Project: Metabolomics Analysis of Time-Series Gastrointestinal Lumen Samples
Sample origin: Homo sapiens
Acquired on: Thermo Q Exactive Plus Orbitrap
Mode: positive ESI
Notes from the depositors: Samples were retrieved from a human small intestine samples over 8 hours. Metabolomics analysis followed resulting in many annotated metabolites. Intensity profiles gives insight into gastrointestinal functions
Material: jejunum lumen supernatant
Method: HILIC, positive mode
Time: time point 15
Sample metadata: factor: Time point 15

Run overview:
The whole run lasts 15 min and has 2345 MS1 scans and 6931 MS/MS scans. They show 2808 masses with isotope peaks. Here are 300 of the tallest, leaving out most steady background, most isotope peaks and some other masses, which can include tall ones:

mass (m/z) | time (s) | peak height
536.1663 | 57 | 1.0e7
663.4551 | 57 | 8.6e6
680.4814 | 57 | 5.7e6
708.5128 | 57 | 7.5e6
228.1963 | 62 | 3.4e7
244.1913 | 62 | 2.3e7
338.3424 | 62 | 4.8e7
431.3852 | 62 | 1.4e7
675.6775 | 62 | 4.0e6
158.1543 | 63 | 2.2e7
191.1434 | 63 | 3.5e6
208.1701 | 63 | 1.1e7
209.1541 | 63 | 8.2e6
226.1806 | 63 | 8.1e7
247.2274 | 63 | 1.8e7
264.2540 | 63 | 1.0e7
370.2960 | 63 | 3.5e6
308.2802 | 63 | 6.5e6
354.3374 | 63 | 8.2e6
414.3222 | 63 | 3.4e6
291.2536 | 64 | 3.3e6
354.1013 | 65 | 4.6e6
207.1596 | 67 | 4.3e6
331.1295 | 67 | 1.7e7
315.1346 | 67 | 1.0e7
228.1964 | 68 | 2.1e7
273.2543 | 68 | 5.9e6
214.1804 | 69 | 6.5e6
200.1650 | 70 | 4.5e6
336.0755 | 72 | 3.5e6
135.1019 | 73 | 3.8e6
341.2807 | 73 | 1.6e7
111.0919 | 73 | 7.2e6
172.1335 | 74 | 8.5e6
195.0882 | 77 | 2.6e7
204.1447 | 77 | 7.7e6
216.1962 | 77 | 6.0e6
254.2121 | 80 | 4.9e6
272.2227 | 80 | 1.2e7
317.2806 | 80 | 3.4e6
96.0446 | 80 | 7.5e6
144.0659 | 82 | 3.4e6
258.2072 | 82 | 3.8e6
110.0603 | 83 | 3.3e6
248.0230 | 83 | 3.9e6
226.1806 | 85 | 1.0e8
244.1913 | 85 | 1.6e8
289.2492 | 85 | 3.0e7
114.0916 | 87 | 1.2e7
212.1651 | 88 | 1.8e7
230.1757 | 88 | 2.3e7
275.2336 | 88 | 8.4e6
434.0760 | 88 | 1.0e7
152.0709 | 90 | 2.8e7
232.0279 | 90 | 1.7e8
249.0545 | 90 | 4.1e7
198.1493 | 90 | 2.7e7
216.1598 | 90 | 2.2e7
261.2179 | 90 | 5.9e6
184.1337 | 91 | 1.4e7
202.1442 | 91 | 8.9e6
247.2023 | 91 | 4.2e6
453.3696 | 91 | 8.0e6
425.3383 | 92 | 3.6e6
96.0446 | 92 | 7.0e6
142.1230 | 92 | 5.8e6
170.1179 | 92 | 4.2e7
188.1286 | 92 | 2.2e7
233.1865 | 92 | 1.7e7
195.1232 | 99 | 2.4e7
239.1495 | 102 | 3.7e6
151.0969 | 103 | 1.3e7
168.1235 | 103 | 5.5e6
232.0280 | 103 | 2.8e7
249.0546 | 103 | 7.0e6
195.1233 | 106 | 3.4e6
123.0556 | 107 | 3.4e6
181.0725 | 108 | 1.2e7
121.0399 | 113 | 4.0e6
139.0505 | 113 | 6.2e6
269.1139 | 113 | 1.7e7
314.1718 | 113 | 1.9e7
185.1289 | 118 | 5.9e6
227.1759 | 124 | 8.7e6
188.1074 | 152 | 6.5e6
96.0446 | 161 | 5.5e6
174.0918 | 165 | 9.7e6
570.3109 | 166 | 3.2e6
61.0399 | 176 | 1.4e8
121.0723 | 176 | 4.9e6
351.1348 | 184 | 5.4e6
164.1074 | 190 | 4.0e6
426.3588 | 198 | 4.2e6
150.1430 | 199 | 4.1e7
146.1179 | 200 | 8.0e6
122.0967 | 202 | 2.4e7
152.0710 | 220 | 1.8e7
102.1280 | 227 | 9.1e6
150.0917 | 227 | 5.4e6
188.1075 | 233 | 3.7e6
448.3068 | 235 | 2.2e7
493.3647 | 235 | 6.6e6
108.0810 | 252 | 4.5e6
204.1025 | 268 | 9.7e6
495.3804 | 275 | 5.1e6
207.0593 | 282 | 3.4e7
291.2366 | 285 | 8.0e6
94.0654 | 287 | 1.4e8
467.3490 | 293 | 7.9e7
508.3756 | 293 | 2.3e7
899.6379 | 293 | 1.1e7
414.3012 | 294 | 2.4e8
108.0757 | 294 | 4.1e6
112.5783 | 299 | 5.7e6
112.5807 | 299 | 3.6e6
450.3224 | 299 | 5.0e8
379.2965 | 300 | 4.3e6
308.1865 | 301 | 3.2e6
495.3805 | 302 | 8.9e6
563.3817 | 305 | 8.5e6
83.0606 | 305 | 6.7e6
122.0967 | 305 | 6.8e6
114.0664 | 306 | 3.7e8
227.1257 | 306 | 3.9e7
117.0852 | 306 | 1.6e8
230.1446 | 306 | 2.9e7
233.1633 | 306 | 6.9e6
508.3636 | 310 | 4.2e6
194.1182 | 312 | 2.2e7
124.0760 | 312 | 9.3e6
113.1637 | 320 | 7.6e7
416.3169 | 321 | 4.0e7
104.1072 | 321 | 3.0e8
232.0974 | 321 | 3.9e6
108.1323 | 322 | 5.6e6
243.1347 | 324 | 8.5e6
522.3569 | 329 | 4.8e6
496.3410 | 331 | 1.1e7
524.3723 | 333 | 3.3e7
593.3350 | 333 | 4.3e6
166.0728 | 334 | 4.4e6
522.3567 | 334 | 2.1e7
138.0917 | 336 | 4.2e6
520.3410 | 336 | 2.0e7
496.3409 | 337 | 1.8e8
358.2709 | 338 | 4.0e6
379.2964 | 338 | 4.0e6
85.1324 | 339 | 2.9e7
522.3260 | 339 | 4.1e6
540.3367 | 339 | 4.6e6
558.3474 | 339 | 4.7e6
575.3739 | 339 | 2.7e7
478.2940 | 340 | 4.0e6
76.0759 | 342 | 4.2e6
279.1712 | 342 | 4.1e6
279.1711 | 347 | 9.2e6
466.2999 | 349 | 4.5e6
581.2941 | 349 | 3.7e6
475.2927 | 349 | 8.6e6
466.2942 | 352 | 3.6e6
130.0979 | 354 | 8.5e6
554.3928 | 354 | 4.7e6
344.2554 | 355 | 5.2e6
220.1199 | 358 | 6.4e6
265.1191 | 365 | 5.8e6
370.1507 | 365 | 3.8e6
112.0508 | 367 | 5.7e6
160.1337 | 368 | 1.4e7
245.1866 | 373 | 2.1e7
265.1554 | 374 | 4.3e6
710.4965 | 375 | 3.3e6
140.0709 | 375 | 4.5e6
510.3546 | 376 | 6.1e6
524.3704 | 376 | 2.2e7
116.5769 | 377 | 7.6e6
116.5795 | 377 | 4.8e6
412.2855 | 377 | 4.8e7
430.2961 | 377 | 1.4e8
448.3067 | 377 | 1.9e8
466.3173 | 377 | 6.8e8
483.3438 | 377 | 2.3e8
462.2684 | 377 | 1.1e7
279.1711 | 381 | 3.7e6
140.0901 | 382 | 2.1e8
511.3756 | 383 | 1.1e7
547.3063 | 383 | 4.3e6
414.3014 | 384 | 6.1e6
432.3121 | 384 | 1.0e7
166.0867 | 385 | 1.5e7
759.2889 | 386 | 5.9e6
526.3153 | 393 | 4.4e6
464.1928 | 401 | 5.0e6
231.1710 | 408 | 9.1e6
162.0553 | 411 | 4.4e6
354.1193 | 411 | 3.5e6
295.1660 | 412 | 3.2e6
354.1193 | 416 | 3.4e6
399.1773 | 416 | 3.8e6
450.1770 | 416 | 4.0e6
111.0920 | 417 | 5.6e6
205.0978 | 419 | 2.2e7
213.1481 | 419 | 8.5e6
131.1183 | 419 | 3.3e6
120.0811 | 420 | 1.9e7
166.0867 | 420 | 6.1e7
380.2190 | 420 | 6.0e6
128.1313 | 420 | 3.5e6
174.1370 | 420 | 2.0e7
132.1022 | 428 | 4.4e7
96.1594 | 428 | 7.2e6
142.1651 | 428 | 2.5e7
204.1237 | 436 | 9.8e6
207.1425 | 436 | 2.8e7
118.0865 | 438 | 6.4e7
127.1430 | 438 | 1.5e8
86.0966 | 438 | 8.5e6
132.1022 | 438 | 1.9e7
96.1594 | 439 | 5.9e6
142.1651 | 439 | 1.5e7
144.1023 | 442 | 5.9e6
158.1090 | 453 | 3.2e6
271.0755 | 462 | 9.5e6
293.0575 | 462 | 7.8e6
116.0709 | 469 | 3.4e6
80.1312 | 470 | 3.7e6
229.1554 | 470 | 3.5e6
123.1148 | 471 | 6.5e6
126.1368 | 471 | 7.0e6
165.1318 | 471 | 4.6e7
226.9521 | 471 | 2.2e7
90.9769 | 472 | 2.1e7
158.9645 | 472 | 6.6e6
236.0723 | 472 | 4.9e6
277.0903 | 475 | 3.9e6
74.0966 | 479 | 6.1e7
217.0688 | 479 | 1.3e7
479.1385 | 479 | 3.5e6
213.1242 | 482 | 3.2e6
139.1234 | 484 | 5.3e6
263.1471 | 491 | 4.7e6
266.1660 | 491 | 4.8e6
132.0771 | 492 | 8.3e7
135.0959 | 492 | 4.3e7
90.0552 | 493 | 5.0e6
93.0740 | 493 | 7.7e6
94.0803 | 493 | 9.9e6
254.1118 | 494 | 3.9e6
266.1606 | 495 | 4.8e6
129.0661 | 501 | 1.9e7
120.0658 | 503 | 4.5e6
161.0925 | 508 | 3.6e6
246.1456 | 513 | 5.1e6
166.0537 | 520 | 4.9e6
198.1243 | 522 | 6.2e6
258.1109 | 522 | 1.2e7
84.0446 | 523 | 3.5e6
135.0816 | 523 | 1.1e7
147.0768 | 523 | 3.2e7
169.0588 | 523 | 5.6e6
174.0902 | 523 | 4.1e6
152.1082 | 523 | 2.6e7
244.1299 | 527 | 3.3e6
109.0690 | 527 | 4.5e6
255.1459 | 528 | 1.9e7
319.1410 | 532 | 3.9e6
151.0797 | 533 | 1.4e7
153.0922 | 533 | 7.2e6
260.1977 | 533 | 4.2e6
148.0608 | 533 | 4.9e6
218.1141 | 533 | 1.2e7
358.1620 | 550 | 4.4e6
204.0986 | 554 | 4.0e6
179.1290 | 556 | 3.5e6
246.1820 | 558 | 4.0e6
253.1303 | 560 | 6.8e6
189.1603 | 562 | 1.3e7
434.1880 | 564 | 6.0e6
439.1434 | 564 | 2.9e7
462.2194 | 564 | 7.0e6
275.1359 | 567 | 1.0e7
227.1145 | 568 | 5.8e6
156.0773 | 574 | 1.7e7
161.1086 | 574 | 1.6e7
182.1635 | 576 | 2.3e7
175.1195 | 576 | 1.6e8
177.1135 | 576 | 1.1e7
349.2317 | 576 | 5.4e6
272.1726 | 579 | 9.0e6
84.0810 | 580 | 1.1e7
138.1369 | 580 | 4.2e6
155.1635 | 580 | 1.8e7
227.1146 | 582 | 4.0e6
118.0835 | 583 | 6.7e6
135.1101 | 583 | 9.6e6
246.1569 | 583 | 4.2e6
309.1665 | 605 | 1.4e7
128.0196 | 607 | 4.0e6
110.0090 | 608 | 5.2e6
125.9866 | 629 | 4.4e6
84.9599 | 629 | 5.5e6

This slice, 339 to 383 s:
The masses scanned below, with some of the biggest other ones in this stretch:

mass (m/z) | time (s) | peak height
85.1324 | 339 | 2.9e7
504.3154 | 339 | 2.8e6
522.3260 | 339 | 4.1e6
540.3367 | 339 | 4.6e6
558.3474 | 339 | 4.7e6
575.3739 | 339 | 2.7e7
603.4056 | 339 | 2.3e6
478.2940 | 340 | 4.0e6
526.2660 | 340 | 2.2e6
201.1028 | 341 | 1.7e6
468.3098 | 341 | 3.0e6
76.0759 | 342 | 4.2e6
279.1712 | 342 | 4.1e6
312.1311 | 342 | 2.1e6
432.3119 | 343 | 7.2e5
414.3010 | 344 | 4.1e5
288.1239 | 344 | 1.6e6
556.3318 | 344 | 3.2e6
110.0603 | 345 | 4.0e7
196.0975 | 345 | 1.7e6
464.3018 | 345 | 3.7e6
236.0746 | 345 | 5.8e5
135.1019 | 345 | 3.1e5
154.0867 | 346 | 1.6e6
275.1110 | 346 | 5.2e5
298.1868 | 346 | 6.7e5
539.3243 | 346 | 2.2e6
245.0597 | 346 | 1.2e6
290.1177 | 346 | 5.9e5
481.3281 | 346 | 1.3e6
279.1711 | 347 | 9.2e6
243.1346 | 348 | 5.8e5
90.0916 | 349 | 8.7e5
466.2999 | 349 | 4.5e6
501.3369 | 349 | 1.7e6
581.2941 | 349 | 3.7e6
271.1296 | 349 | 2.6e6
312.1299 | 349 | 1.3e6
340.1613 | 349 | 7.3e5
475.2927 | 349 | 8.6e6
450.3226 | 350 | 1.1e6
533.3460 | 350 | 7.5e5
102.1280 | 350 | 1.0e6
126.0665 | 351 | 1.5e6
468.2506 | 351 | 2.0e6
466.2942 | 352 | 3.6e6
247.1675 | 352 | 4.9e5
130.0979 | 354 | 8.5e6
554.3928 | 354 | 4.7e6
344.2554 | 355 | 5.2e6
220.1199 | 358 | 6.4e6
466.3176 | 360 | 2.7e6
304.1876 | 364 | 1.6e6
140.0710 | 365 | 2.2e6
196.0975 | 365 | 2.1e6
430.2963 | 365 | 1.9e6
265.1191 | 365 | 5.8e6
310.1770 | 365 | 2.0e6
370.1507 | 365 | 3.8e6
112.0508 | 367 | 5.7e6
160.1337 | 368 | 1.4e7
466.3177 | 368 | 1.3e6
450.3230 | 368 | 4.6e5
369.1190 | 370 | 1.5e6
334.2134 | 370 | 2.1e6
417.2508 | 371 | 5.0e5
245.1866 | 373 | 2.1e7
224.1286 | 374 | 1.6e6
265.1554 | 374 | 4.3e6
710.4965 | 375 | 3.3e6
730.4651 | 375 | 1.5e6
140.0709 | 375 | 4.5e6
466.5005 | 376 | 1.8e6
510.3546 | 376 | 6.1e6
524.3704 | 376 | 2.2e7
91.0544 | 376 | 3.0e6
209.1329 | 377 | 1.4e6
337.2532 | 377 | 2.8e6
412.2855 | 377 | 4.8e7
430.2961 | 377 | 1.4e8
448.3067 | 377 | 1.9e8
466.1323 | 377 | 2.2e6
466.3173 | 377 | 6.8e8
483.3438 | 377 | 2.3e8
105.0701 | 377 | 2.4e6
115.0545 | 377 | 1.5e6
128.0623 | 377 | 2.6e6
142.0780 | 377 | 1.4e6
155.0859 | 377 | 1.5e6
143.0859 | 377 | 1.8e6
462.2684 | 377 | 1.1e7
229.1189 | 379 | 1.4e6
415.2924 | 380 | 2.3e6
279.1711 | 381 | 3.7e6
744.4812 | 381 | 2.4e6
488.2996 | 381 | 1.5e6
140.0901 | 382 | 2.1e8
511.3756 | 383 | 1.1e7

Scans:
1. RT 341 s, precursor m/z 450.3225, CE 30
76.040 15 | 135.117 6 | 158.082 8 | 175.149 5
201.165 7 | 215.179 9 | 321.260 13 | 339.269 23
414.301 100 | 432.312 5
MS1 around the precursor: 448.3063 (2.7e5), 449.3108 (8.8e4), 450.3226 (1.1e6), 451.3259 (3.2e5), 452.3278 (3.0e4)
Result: [M+H]+ of C26H43NO5: Glycoursodeoxycholic acid, CC(CCC(=O)NCC(=O)O)C1CCC2C3C(O)CC4CC(O)CCC4(C)C3CCC12C, or an isomer much like it. (p = 1.00). Likely class: Steroids and steroid derivatives.
Peak assignments:
  m/z 76.040 C2H6NO2+
  m/z 135.117 C10H15+
  m/z 158.082 C7H12NO3+
  m/z 175.149 C13H19+
  m/z 201.165 C15H21+
  m/z 215.179 C16H23+
  m/z 339.269 C24H35O+
  m/z 414.301 C26H40NO3+ loss of 2 H2O
  m/z 432.312 C26H42NO4+ loss of H2O

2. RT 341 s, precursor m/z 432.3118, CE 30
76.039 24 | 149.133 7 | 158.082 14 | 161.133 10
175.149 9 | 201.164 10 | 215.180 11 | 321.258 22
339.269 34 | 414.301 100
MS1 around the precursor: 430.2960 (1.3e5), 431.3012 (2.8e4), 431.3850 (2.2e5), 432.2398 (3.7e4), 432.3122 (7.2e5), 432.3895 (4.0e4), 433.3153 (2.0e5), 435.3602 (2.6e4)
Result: Neutral formula C26H43NO5 ([M+H-H2O]+); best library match Glycoursodeoxycholic acid, SMILES CC(CCC(=O)NCC(=O)O)C1CCC2C3C(O)CC4CC(O)CCC4(C)C3CCC12C.
Peak assignments:
  m/z 76.039 C2H6NO2+
  m/z 149.133 C11H17+
  m/z 158.082 C7H12NO3+ from *C(C)CCC(=O)NCC(=O)O
  m/z 161.133 C12H17+
  m/z 175.149 C13H19+
  m/z 201.164 C15H21+
  m/z 215.180 C16H23+
  m/z 321.258 C24H33+
  m/z 339.269 C24H35O+ loss of C2H7NO3
  m/z 414.301 C26H40NO3+ loss of H2O

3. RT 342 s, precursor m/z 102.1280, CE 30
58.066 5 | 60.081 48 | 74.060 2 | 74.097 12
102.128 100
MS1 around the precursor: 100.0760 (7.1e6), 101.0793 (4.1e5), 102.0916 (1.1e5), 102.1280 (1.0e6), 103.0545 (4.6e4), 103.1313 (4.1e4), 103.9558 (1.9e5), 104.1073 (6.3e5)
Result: Ion formula C6H16N+; adduct and structure open. (p = 1.00).
Peak assignments:
  m/z 58.066 C3H8N+ loss of C3H8
  m/z 60.081 C3H10N+ loss of C3H6
  m/z 74.097 C4H12N+ loss of C2H4
  m/z 102.128 C6H16N+ (precursor)

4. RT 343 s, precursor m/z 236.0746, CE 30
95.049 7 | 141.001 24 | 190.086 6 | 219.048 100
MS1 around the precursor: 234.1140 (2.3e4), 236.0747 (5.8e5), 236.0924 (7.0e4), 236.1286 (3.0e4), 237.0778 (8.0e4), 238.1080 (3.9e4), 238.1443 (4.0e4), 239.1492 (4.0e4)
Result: Best structure, with high confidence: Diphenylsulfone, O=S(=O)(c1ccccc1)c1ccccc1 (C12H10O2S, [M+NH4]+). (p = 0.95).
Chance of each structure for C12H10O2S [M+NH4]+:
  Diphenylsulfone, O=S(=O)(c1ccccc1)c1ccccc1: 0.95
  not listed: 0.05
Peak assignments:
  m/z 95.049 C6H7O+
  m/z 141.001 C6H5O2S+ from *S(=O)(=O)c1ccccc1
  m/z 190.086 C11H12NO2+ loss of CH2S
  m/z 219.048 C12H11O2S+ loss of NH3

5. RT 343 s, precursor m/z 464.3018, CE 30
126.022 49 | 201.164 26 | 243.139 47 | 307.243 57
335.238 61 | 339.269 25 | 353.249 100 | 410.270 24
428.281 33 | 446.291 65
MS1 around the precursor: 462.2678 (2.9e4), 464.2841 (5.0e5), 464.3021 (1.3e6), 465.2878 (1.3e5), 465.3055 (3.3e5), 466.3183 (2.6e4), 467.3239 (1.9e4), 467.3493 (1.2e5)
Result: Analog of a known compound (CC(CCC(=O)OCCN)C1CCC2C3C(O)CC4CC(O)CCC4(C)C3CC(=O)C12C); mass difference +13.9793, +O -H2. Likely C26H41NO6, observed as [M+H]+. The formula is firmer than the structure.
Peak assignments:
  m/z 243.139 C16H19O2+
  m/z 307.243 C23H31+
  m/z 335.238 C24H31O+
  m/z 353.249 C24H33O2+
  m/z 410.270 C26H36NO3+ loss of 3 H2O
  m/z 428.281 C26H38NO4+ loss of 2 H2O
  m/z 446.291 C26H40NO5+ loss of H2O

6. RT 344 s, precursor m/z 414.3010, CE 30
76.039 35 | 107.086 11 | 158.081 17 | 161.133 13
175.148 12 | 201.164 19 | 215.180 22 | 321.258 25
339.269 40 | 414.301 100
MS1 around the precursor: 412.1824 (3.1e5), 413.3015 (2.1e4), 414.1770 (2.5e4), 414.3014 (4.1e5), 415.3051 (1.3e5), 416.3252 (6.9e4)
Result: Ion formula C26H40NO3+; adduct and structure open. (p = 1.00).
Peak assignments:
  m/z 76.039 C2H6NO2+
  m/z 107.086 C8H11+
  m/z 158.081 C7H12NO3+
  m/z 161.133 C12H17+
  m/z 175.148 C13H19+
  m/z 201.164 C15H21+
  m/z 215.180 C16H23+
  m/z 321.258 C24H33+ loss of C2H7NO3
  m/z 339.269 C24H35O+ loss of C2H5NO2
  m/z 414.301 C26H40NO3+ (precursor)

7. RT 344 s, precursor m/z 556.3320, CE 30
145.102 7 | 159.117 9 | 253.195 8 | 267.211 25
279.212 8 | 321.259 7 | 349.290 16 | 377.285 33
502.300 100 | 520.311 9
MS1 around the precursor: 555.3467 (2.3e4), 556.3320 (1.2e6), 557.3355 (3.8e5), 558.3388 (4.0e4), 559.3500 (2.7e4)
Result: Likely formula C29H49NO7S ([M+H]+, ion C29H50NO7S+). (p = 0.85). Likely class: Steroids and steroid derivatives.
Peak assignments:
  m/z 145.102 C11H13+
  m/z 159.117 C12H15+
  m/z 253.195 C19H25+
  m/z 267.211 C20H27+
  m/z 279.212 C21H27+
  m/z 349.290 C26H37+
  m/z 377.285 C27H37O+
  m/z 502.300 C29H44NO4S+ loss of 3 H2O
  m/z 520.311 C29H46NO5S+ loss of 2 H2O

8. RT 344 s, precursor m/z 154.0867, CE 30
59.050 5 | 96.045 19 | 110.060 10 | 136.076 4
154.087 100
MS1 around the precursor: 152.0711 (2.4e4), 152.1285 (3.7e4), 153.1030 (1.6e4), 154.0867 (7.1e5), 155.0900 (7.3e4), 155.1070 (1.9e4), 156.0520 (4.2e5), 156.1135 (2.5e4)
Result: Ion formula C8H12NO2+; adduct and structure open. (p = 1.00).
Peak assignments:
  m/z 59.050 C3H7O+ loss of C5H5NO
  m/z 96.045 C5H6NO+ loss of C3H6O
  m/z 110.060 C6H8NO+ loss of C2H4O
  m/z 136.076 C8H10NO+ loss of H2O
  m/z 154.087 C8H12NO2+ (precursor)

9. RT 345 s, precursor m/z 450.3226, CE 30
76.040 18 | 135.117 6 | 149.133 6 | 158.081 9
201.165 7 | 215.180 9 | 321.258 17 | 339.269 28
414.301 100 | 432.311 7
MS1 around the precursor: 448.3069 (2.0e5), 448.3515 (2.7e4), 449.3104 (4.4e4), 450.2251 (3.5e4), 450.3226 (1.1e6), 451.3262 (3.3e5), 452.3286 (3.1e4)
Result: [M+H]+, C26H43NO5, CC(CCC(=O)NCC(=O)O)C1CCC2C3C(O)CC4CC(O)CCC4(C)C3CCC12C, Glycoursodeoxycholic acid [level 2] The spectrum does not separate it from glycodeoxycholic acid (CC(CCC(=O)NCC(=O)O)C1CCC2C3CCC4CC(O)CCC4(C)C3CC(O)C12C).
Peak assignments:
  m/z 76.040 C2H6NO2+
  m/z 135.117 C10H15+
  m/z 149.133 C11H17+
  m/z 158.081 C7H12NO3+
  m/z 201.165 C15H21+
  m/z 215.180 C16H23+
  m/z 321.258 C24H33+
  m/z 339.269 C24H35O+
  m/z 414.301 C26H40NO3+ loss of 2 H2O
  m/z 432.311 C26H42NO4+ loss of H2O

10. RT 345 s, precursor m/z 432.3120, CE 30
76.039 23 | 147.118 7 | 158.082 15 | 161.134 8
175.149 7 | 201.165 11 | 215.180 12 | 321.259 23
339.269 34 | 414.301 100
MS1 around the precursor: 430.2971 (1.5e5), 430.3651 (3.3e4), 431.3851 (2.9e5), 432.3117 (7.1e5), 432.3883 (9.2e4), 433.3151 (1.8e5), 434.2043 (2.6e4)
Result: Putatively Glycoursodeoxycholic acid (C26H43NO5, [M+H-H2O]+): CC(CCC(=O)NCC(=O)O)C1CCC2C3C(O)CC4CC(O)CCC4(C)C3CCC12C.
Peak assignments:
  m/z 76.039 C2H6NO2+
  m/z 147.118 C11H15+
  m/z 158.082 C7H12NO3+ from *C(C)CCC(=O)NCC(=O)O
  m/z 161.134 C12H17+
  m/z 175.149 C13H19+
  m/z 201.165 C15H21+
  m/z 215.180 C16H23+
  m/z 321.259 C24H33+
  m/z 339.269 C24H35O+ loss of C2H7NO3
  m/z 414.301 C26H40NO3+ loss of H2O

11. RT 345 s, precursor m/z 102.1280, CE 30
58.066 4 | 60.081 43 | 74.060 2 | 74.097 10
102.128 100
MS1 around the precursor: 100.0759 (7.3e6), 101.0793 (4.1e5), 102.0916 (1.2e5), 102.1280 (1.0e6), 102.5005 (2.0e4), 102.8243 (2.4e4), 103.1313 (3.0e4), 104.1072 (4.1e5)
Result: Ion formula C6H16N+; adduct and structure open. (p = 1.00).
Peak assignments:
  m/z 58.066 C3H8N+ loss of C3H8
  m/z 60.081 C3H10N+ loss of C3H6
  m/z 74.097 C4H12N+ loss of C2H4
  m/z 102.128 C6H16N+ (precursor)

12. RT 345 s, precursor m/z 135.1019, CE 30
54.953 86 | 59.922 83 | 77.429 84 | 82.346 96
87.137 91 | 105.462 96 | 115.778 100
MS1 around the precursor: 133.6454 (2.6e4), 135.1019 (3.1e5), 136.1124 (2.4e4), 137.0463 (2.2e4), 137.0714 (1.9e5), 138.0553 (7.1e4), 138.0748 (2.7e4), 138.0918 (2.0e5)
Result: Best ion formula, uncertain: C6H15O3+. A better scan would help confirm this. Much of the strong signal is not assigned to this ion.

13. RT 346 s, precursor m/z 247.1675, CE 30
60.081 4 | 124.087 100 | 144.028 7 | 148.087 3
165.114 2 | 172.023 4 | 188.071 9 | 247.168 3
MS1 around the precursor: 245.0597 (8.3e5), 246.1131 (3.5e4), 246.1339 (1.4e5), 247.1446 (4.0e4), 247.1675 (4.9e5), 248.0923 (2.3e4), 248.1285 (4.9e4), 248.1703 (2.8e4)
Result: Best ion formula, uncertain: C12H19N6+. (p = 0.74).
Peak assignments:
  m/z 124.087 C6H10N3+
  m/z 247.168 C12H19N6+ (precursor)

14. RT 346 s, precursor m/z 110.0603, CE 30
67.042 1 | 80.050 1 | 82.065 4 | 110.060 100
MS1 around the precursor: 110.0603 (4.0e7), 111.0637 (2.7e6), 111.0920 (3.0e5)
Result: Likely formula C6H7NO ([M+H]+, ion C6H8NO+). (p = 0.86).
Chance of each structure for C6H7NO [M+H]+:
  Cn1cccc1C=O: 0.25
  3-Hydroxy-2-methylpyridine, Cc1ncccc1O: 0.10
  6-Methyl-3-hydroxypyridine, Cc1ccc(O)cn1: 0.03
  not listed: 0.62
Peak assignments:
  m/z 80.050 C5H6N+ loss of CH2O
  m/z 82.065 C5H8N+ loss of CO
  m/z 110.060 C6H8NO+ (precursor)

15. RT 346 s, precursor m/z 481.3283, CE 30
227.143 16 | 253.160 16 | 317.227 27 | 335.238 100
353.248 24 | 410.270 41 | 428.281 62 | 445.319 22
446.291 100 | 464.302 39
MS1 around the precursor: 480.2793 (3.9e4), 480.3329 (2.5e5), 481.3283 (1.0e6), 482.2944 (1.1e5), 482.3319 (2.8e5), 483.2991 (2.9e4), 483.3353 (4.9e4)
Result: Elutes with scan 5, and the two masses fit one molecule, C26H41NO6, as [M+H]+ there and [M+NH4]+ here. [M+NH4]+ of C26H41NO6; best candidate, uncertain: 7-oxo-glycodeoxycholate, CC(CCC(=O)NCC(=O)O)C1CCC2C3C(=O)CC4CC(O)CCC4(C)C3CC(O)C12C. (p = 0.60).
Chance of each structure for C26H41NO6 [M+NH4]+:
  7-oxo-glycodeoxycholate, CC(CCC(=O)NCC(=O)O)C1CCC2C3C(=O)CC4CC(O)CCC4(C)C3CC(O)C12C: 0.60
  not listed: 0.40
Peak assignments:
  m/z 227.143 C16H19O+
  m/z 253.160 C18H21O+
  m/z 317.227 C24H29+
  m/z 335.238 C24H31O+
  m/z 353.248 C24H33O2+
  m/z 410.270 C26H36NO3+
  m/z 428.281 C26H38NO4+ loss of 2 H2O + NH3
  m/z 446.291 C26H40NO5+ loss of H2O + NH3
  m/z 464.302 C26H42NO6+ loss of NH3

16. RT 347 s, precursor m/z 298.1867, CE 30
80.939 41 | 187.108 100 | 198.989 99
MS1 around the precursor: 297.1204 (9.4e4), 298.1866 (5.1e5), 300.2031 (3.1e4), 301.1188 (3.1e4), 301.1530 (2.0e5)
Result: Best ion formula, uncertain: C12H28NO7+. A better scan would help confirm this. Much of the strong signal is not assigned to this ion.

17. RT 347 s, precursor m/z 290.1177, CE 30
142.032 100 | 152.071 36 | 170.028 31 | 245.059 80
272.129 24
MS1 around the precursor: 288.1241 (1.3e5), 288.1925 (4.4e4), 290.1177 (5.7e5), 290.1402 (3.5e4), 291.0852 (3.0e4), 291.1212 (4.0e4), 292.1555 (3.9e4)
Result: Best ion formula, uncertain: C11H20N3O4S+. (p = 0.59).
Peak assignments:
  m/z 142.032 C6H8NOS+
  m/z 152.071 C8H10NO2+
  m/z 170.028 C7H8NO2S+

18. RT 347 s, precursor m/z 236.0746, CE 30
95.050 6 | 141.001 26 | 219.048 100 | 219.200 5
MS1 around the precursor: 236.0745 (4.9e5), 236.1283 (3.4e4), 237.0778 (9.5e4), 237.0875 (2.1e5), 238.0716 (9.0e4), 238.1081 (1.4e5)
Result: Best structure, with high confidence: Diphenylsulfone, O=S(=O)(c1ccccc1)c1ccccc1 (C12H10O2S, [M+NH4]+). (p = 0.95).
Chance of each structure for C12H10O2S [M+NH4]+:
  Diphenylsulfone, O=S(=O)(c1ccccc1)c1ccccc1: 0.95
  not listed: 0.05
Peak assignments:
  m/z 95.050 C6H7O+
  m/z 141.001 C6H5O2S+ from *S(=O)(=O)c1ccccc1
  m/z 219.048 C12H11O2S+ loss of NH3

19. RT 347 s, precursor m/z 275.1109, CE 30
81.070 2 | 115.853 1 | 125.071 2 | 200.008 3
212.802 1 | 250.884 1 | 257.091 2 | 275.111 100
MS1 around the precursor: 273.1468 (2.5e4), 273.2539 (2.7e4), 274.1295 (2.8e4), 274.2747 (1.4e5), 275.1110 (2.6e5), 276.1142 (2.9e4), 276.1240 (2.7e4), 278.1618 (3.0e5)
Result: Ion formula C10H20NaO7+; adduct and structure open. This ion alone may not settle the call.

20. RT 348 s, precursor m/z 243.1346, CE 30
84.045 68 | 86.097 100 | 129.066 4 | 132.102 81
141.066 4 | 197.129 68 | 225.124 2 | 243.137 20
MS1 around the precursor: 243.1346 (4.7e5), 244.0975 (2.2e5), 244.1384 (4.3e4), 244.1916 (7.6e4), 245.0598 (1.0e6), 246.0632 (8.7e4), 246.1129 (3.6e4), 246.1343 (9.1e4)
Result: Ion formula C11H19N2O4+; adduct and structure open. (p = 1.00).
Peak assignments:
  m/z 84.045 C4H6NO+
  m/z 86.097 C5H12N+
  m/z 132.102 C6H14NO2+
  m/z 141.066 C6H9N2O2+
  m/z 197.129 C10H17N2O2+ loss of CH2O2
  m/z 243.137 C11H19N2O4+ (precursor)

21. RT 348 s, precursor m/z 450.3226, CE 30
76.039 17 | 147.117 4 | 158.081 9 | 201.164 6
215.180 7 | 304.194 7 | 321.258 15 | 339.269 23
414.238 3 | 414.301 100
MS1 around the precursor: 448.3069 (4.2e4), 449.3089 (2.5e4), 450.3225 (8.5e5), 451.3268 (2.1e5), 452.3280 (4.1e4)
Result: [M+H]+ of Glycoursodeoxycholic acid (C26H43NO5); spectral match. OC1CC2CC(O)CCC2(C)C2CCC3(C)C(C(C)CCC(=O)NCC(=O)O)CCC3C12 Alternative with the same formula: glycodeoxycholic acid (CC(CCC(=O)NCC(=O)O)C1CCC2C3CCC4CC(O)CCC4(C)C3CC(O)C12C).
Peak assignments:
  m/z 76.039 C2H6NO2+
  m/z 158.081 C7H12NO3+
  m/z 201.164 C15H21+
  m/z 215.180 C16H23+
  m/z 321.258 C24H33+
  m/z 339.269 C24H35O+
  m/z 414.301 C26H40NO3+ loss of 2 H2O

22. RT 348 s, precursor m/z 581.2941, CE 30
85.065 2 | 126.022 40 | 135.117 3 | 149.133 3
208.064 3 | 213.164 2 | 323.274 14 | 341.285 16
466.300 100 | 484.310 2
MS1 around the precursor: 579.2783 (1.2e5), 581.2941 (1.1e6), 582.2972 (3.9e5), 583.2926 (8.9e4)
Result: Ion formula C26H49N2O8S2+; adduct and structure open.

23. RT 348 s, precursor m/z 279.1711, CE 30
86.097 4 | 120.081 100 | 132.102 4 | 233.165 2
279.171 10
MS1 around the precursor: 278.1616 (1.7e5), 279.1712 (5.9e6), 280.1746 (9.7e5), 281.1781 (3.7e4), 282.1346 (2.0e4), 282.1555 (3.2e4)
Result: [M+H]+ of C15H22N2O3; a weak lead is H-Phe-Leu-OH, CC(C)CC(NC(=O)C(N)Cc1ccccc1)C(=O)O or something close to it. (p = 0.55).
Peak assignments:
  m/z 120.081 C8H10N+
  m/z 279.171 C15H23N2O3+ (precursor)

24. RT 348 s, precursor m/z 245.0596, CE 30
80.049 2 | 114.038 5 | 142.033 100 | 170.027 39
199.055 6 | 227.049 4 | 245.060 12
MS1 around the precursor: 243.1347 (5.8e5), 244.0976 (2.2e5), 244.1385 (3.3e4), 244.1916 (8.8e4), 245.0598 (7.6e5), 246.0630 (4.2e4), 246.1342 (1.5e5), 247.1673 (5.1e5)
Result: Ion formula C9H13N2O4S+; adduct and structure open. (p = 1.00).
Peak assignments:
  m/z 114.038 C5H8NS+
  m/z 142.033 C6H8NOS+
  m/z 170.027 C7H8NO2S+ loss of C2H5NO2
  m/z 199.055 C8H11N2O2S+ loss of CH2O2
  m/z 227.049 C9H11N2O3S+ loss of H2O
  m/z 245.060 C9H13N2O4S+ (precursor)

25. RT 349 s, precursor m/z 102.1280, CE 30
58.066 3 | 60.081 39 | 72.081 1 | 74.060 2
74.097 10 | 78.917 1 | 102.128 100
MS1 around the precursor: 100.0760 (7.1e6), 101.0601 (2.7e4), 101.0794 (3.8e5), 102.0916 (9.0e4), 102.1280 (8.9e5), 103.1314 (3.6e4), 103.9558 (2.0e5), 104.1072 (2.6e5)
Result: Ion formula C6H16N+; adduct and structure open. (p = 1.00).
Peak assignments:
  m/z 58.066 C3H8N+ loss of C3H8
  m/z 60.081 C3H10N+ loss of C3H6
  m/z 74.097 C4H12N+ loss of C2H4
  m/z 102.128 C6H16N+ (precursor)

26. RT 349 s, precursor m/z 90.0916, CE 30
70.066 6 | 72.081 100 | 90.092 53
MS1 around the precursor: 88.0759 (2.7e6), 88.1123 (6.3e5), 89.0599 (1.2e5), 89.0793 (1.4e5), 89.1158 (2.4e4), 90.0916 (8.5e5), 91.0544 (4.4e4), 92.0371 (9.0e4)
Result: [M+H]+ of C4H11NO, probably Dimethylethanolamine, CN(C)CCO. (p = 0.77).
Chance of each structure for C4H11NO [M+H]+:
  Dimethylethanolamine, CN(C)CCO: 0.77
  not listed: 0.23
Peak assignments:
  m/z 72.081 C4H10N+ loss of H2O
  m/z 90.092 C4H12NO+ (precursor)

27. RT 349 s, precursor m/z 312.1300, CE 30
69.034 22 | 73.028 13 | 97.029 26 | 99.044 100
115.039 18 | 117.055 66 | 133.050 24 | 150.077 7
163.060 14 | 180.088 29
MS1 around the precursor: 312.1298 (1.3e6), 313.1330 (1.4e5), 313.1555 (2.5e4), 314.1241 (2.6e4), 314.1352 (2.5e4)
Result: Ion formula C11H22NO9+; adduct and structure open. (p = 1.00).
Peak assignments:
  m/z 69.034 C4H5O+
  m/z 73.028 C3H5O2+
  m/z 97.029 C5H5O2+
  m/z 99.044 C5H7O2+
  m/z 115.039 C5H7O3+
  m/z 117.055 C5H9O3+
  m/z 133.050 C5H9O4+
  m/z 150.077 C5H12NO4+
  m/z 163.060 C6H11O5+

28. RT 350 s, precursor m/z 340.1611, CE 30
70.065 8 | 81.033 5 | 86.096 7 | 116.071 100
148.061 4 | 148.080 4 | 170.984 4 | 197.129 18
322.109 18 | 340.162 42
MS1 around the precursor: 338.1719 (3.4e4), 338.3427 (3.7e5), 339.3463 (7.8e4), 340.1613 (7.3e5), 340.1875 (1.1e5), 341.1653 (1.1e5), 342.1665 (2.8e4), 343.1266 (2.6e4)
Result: Small ions: 116.071 C5H10NO2+, 86.096 C5H12N+, 81.033 C5H5O+, 70.065 C4H8N+. Ranked ion formulas (unconfirmed): C13H26NO9+ 0.83.

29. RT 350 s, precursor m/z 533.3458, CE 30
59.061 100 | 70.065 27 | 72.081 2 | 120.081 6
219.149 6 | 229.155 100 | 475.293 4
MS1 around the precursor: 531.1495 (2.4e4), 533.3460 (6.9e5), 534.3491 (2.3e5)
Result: Ranked ion formulas (unconfirmed): C23H49F3N4O4P+ 0.82; C27H45N6O5+ 0.10; C26H49N2O9+ 0.09. If right, neutral C23H48F3N4O4P, [M+H]+. If C23H49F3N4O4P+: fragment formulas: 219.149 C13H19N2O+, 120.081 C8H10N+, 70.065 C4H8N+, 59.061 C2H7N2+.

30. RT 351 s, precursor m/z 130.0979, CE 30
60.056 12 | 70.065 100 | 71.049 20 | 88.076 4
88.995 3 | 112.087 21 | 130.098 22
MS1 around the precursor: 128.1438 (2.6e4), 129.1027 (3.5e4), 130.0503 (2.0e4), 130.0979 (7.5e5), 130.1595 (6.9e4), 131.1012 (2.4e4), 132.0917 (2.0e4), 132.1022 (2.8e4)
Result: Likely formula C5H11N3O ([M+H]+, ion C5H12N3O+). (p = 0.88).
Chance of each structure for C5H11N3O [M+H]+:
  4-guanidinobutanal, N=C(N)NCCCC=O: 0.24
  2-hydroxypyrrolidine-1-carboximidamide, N=C(N)N1CCCC1O: 0.15
  not listed: 0.61
Peak assignments:
  m/z 70.065 C4H8N+ loss of CH4N2O
  m/z 71.049 C4H7O+ loss of CH5N3
  m/z 88.076 C4H10NO+ loss of CH2N2
  m/z 112.087 C5H10N3+ loss of H2O
  m/z 130.098 C5H12N3O+ (precursor)

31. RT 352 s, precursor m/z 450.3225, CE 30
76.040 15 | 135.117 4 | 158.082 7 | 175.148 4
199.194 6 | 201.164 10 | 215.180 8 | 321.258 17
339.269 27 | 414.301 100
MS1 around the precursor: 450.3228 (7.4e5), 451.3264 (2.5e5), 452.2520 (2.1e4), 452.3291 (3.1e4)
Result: [M+H]+, C26H43NO5, CC(CCC(=O)NCC(=O)O)C1CCC2C3C(O)CC4CC(O)CCC4(C)C3CCC12C, Glycoursodeoxycholic acid [level 2] Ambiguous: glycodeoxycholic acid (CC(CCC(=O)NCC(=O)O)C1CCC2C3CCC4CC(O)CCC4(C)C3CC(O)C12C) fits too.
Peak assignments:
  m/z 76.040 C2H6NO2+
  m/z 158.082 C7H12NO3+
  m/z 175.148 C13H19+
  m/z 201.164 C15H21+
  m/z 215.180 C16H23+
  m/z 321.258 C24H33+
  m/z 339.269 C24H35O+
  m/z 414.301 C26H40NO3+ loss of 2 H2O

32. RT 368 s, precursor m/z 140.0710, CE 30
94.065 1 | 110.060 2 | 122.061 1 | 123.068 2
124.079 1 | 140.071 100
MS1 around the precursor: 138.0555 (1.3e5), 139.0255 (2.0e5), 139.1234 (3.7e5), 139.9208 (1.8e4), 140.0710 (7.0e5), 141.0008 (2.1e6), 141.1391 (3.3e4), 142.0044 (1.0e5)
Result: Likely formula C7H9NO2 ([M+H]+, ion C7H10NO2+). (p = 0.81).
Peak assignments:
  m/z 94.065 C6H8N+ loss of CH2O2
  m/z 110.060 C6H8NO+ loss of CH2O
  m/z 122.061 C7H8NO+ loss of H2O
  m/z 123.068 C7H9NO+•
  m/z 140.071 C7H10NO2+ (precursor)

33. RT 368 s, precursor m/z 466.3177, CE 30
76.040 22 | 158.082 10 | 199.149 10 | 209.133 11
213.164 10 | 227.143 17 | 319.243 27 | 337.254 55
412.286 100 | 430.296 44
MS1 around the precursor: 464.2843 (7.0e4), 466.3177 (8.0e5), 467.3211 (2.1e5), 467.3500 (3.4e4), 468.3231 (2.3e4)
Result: glycocholic acid, C26H43NO6, [M+H]+, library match (level 2). SMILES C(NC(=O)CCC(C)C1CCC2C3C(O)CC4CC(O)CCC4(C)C3CC(O)C12C)C(=O)O.
Peak assignments:
  m/z 76.040 C2H6NO2+
  m/z 158.082 C7H12NO3+ from *C(C)CCC(=O)NCC(=O)O
  m/z 199.149 C15H19+
  m/z 209.133 C16H17+
  m/z 213.164 C16H21+
  m/z 227.143 C16H19O+
  m/z 319.243 C24H31+
  m/z 337.254 C24H33O+
  m/z 412.286 C26H38NO3+ loss of 3 H2O
  m/z 430.296 C26H40NO4+ loss of 2 H2O

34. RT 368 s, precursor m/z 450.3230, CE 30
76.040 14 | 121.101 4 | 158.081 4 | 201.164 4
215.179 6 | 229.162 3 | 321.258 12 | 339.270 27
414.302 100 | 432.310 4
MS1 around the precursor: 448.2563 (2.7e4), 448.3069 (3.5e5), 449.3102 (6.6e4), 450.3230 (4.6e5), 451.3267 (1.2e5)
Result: [M+H]+ of C26H43NO5: Glycoursodeoxycholic acid, CC(CCC(=O)NCC(=O)O)C1CCC2C3C(O)CC4CC(O)CCC4(C)C3CCC12C, or an isomer much like it. (p = 0.99).
Peak assignments:
  m/z 76.040 C2H6NO2+
  m/z 201.164 C15H21+
  m/z 215.179 C16H23+
  m/z 321.258 C24H33+
  m/z 414.302 C26H40NO3+ loss of 2 H2O

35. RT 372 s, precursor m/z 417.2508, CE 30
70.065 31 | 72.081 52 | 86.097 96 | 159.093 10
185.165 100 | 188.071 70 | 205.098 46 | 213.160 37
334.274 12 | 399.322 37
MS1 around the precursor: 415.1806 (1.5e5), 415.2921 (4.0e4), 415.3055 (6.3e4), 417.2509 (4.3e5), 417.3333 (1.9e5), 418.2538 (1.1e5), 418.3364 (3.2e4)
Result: [M+H]+ of C22H32N4O4; a weak lead is CCC(C)C(N)C(=O)NC(C(=O)NC(Cc1c[nH]c2ccccc12)C(=O)O)C(C)C or something close to it. (p = 0.52).
Chance of each structure for C22H32N4O4 [M+H]+:
  CCC(C)C(N)C(=O)NC(C(=O)NC(Cc1c[nH]c2ccccc12)C(=O)O)C(C)C: 0.14
  CCC(C)C(NC(=O)C(N)C(C)C)C(=O)NC(Cc1c[nH]c2ccccc12)C(=O)O: 0.08
  CC(C)CC(N)C(=O)NC(C(=O)NC(Cc1c[nH]c2ccccc12)C(=O)O)C(C)C: 0.08
  not listed: 0.70
Peak assignments:
  m/z 70.065 C4H8N+
  m/z 72.081 C4H10N+
  m/z 86.097 C5H12N+
  m/z 159.093 C10H11N2+
  m/z 185.165 C10H21N2O+
  m/z 188.071 C11H10NO2+
  m/z 205.098 C11H13N2O2+
  m/z 213.160 C11H21N2O2+

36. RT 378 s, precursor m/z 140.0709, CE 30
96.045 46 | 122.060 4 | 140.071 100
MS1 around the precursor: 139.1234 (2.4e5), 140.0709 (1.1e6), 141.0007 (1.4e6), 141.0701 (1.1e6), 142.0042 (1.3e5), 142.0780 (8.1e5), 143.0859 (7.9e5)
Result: Likely formula C7H9NO2 ([M+H]+, ion C7H10NO2+). (p = 0.86).
Chance of each structure for C7H9NO2 [M+H]+:
  1-(2-hydroxyethyl)pyridin-2-one, O=c1ccccn1CCO: 0.12
  5,6,7,7a-tetrahydro-4H-furo[3,2-b]pyridin-2-one, O=C1C=C2NCCCC2O1: 0.04
  not listed: 0.84
Peak assignments:
  m/z 96.045 C5H6NO+ loss of C2H4O
  m/z 122.060 C7H8NO+ loss of H2O
  m/z 140.071 C7H10NO2+ (precursor)

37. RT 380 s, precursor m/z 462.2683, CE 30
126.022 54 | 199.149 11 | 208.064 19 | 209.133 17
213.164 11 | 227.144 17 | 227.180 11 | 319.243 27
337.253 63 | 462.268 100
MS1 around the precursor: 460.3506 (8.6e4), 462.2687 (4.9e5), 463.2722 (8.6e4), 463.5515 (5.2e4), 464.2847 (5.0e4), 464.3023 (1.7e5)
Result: Best ion formula, uncertain: C26H40NO4S+. (p = 0.64).
Peak assignments:
  m/z 126.022 C2H8NO3S+
  m/z 199.149 C15H19+
  m/z 208.064 C7H14NO4S+
  m/z 209.133 C16H17+
  m/z 213.164 C16H21+
  m/z 227.144 C16H19O+
  m/z 227.180 C17H23+
  m/z 319.243 C24H31+
  m/z 337.253 C24H33O+
  m/z 462.268 C26H40NO4S+ (precursor)

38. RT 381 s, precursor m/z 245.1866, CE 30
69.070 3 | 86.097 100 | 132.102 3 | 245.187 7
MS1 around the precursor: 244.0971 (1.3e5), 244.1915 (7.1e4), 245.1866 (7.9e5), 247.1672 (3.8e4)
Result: Likely formula C12H24N2O3 ([M+H]+, ion C12H25N2O3+). (p = 1.00).
Chance of each structure for C12H24N2O3 [M+H]+:
  Isoleucylisoleucine, CCC(C)C(N)C(=O)NC(C(=O)O)C(C)CC: 0.06
  Leucylleucine, CC(C)CC(N)C(=O)NC(CC(C)C)C(=O)O: 0.05
  H-Leu-Ile-OH, CCC(C)C(NC(=O)C(N)CC(C)C)C(=O)O: 0.05
  H-Ile-Leu-OH, CCC(C)C(N)C(=O)NC(CC(C)C)C(=O)O: 0.04
  not listed: 0.80
Peak assignments:
  m/z 86.097 C5H12N+
  m/z 245.187 C12H25N2O3+ (precursor)

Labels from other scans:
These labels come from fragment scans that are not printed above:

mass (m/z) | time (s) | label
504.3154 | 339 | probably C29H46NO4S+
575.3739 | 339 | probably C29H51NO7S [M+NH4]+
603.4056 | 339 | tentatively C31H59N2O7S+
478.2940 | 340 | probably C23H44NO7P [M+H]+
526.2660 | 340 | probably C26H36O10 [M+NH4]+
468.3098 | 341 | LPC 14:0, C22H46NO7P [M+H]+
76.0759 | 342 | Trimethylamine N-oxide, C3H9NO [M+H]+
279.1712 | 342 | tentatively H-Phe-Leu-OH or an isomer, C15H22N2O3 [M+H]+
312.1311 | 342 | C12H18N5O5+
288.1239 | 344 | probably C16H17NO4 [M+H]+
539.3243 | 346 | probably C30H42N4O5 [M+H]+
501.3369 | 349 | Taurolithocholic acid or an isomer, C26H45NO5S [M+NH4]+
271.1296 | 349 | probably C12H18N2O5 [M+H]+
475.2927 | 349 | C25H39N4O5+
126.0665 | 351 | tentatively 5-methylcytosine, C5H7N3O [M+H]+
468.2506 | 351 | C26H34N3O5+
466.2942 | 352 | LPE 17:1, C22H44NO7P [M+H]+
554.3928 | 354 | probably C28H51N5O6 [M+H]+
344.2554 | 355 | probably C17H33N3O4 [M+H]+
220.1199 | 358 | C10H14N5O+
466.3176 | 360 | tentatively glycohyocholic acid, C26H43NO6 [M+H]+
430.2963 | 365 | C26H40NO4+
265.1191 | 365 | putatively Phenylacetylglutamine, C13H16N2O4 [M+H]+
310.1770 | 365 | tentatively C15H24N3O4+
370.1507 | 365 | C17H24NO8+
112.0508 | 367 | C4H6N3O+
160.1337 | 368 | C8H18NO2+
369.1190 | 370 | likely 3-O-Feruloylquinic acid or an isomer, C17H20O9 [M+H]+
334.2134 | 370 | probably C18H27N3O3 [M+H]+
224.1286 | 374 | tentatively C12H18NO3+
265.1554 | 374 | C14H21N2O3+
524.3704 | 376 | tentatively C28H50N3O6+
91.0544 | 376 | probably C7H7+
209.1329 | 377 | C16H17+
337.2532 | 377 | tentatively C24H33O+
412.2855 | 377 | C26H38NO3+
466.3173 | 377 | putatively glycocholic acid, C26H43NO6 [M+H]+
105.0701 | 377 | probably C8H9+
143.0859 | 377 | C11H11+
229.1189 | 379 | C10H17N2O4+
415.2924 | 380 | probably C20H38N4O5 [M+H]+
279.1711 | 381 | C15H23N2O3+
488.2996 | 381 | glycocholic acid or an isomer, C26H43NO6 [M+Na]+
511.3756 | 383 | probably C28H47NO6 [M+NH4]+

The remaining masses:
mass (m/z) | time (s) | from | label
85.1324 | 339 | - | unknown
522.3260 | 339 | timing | probably [M+H-2H2O]+ of the molecule that gives 575.3739 (C29H51NO7S)
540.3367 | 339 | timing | probably [M+H-H2O]+ of the molecule that gives 575.3739 (C29H51NO7S)
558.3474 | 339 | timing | probably [M+H]+ of the molecule that gives 575.3739 (C29H51NO7S)
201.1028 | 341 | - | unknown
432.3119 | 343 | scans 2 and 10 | putatively Glycoursodeoxycholic acid, C26H43NO5 [M+H-H2O]+
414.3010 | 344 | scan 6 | C26H40NO3+
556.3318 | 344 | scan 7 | probably C29H49NO7S [M+H]+
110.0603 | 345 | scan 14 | probably C6H7NO [M+H]+
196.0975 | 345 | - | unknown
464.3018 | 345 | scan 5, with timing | probably [M+H]+ of the molecule that gives 481.3281 (tentatively 7-oxo-glycodeoxycholate)
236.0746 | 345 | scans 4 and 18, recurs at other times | Diphenylsulfone, C12H10O2S [M+NH4]+, usually a lab contaminant (perhaps background, or a peak's tail)
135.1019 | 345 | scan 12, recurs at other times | tentatively C6H15O3+ (the spectrum may be mixed) (perhaps background, or a peak's tail)
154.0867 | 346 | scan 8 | C8H12NO2+
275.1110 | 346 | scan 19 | probably C10H20NaO7+
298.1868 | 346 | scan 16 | tentatively C12H28NO7+ (the spectrum may be mixed)
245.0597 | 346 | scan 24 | C9H13N2O4S+
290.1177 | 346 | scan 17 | tentatively C11H20N3O4S+
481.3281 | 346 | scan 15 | tentatively 7-oxo-glycodeoxycholate, C26H41NO6 [M+NH4]+
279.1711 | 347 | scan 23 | tentatively H-Phe-Leu-OH or an isomer, C15H22N2O3 [M+H]+
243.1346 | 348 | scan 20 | C11H19N2O4+
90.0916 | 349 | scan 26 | likely Dimethylethanolamine, C4H11NO [M+H]+
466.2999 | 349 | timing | probably [M+H-H2O]+ of the molecule that gives 501.3369 (Taurolithocholic acid or an isomer)
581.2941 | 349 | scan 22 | probably C26H49N2O8S2+
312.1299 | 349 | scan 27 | C11H22NO9+
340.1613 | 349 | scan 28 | unknown
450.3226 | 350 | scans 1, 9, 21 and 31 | Glycoursodeoxycholic acid or an isomer, C26H43NO5 [M+H]+
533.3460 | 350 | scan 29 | unknown
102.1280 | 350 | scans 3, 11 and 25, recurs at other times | C6H16N+ (perhaps background, or a peak's tail)
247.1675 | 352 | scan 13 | tentatively C12H19N6+
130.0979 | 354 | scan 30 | probably C5H11N3O [M+H]+
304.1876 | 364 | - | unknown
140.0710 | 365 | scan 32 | probably C7H9NO2 [M+H]+
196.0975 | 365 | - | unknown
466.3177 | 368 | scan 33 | putatively glycocholic acid, C26H43NO6 [M+H]+
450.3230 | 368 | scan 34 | Glycoursodeoxycholic acid or an isomer, C26H43NO5 [M+H]+
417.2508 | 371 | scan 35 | tentatively CCC(C)C(N)C(=O)NC(C(=O)NC(Cc1c[nH]c2ccccc12)C(=O)O)C(C)C or an isomer, C22H32N4O4 [M+H]+
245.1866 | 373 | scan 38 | probably C12H24N2O3 [M+H]+
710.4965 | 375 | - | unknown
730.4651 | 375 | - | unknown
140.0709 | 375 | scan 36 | probably C7H9NO2 [M+H]+
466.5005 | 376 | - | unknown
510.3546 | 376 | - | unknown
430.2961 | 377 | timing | probably [M+H-2H2O]+ of the molecule that gives 466.3173 (putatively glycocholic acid)
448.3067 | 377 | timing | probably [M+H-H2O]+ of the molecule that gives 466.3173 (putatively glycocholic acid)
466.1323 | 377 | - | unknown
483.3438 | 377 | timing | probably [M+NH4]+ of the molecule that gives 466.3173 (putatively glycocholic acid)
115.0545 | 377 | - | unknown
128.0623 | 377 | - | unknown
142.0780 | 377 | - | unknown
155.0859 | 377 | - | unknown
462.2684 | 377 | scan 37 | tentatively C26H40NO4S+
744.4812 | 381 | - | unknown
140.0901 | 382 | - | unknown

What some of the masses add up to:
- At 339 s, 4 masses probably come from one molecule, C29H51NO7S: 575.3739 [M+NH4]+, 558.3474 [M+H]+, 540.3367 [M+H-H2O]+ and 522.3260 [M+H-2H2O]+.
- At 346 s, 2 masses probably come from one molecule, tentatively 7-oxo-glycodeoxycholate (C26H41NO6): 481.3281 [M+NH4]+ and 464.3018 [M+H]+.
- At 349 s, 2 masses probably come from one molecule, Taurolithocholic acid or an isomer (C26H45NO5S): 501.3369 [M+NH4]+ and 466.2999 [M+H-H2O]+.
- At 377 s, 4 masses probably come from one molecule, putatively glycocholic acid (C26H43NO6): 466.3173 [M+H]+, 483.3438 [M+NH4]+, 448.3067 [M+H-H2O]+ and 430.2961 [M+H-2H2O]+.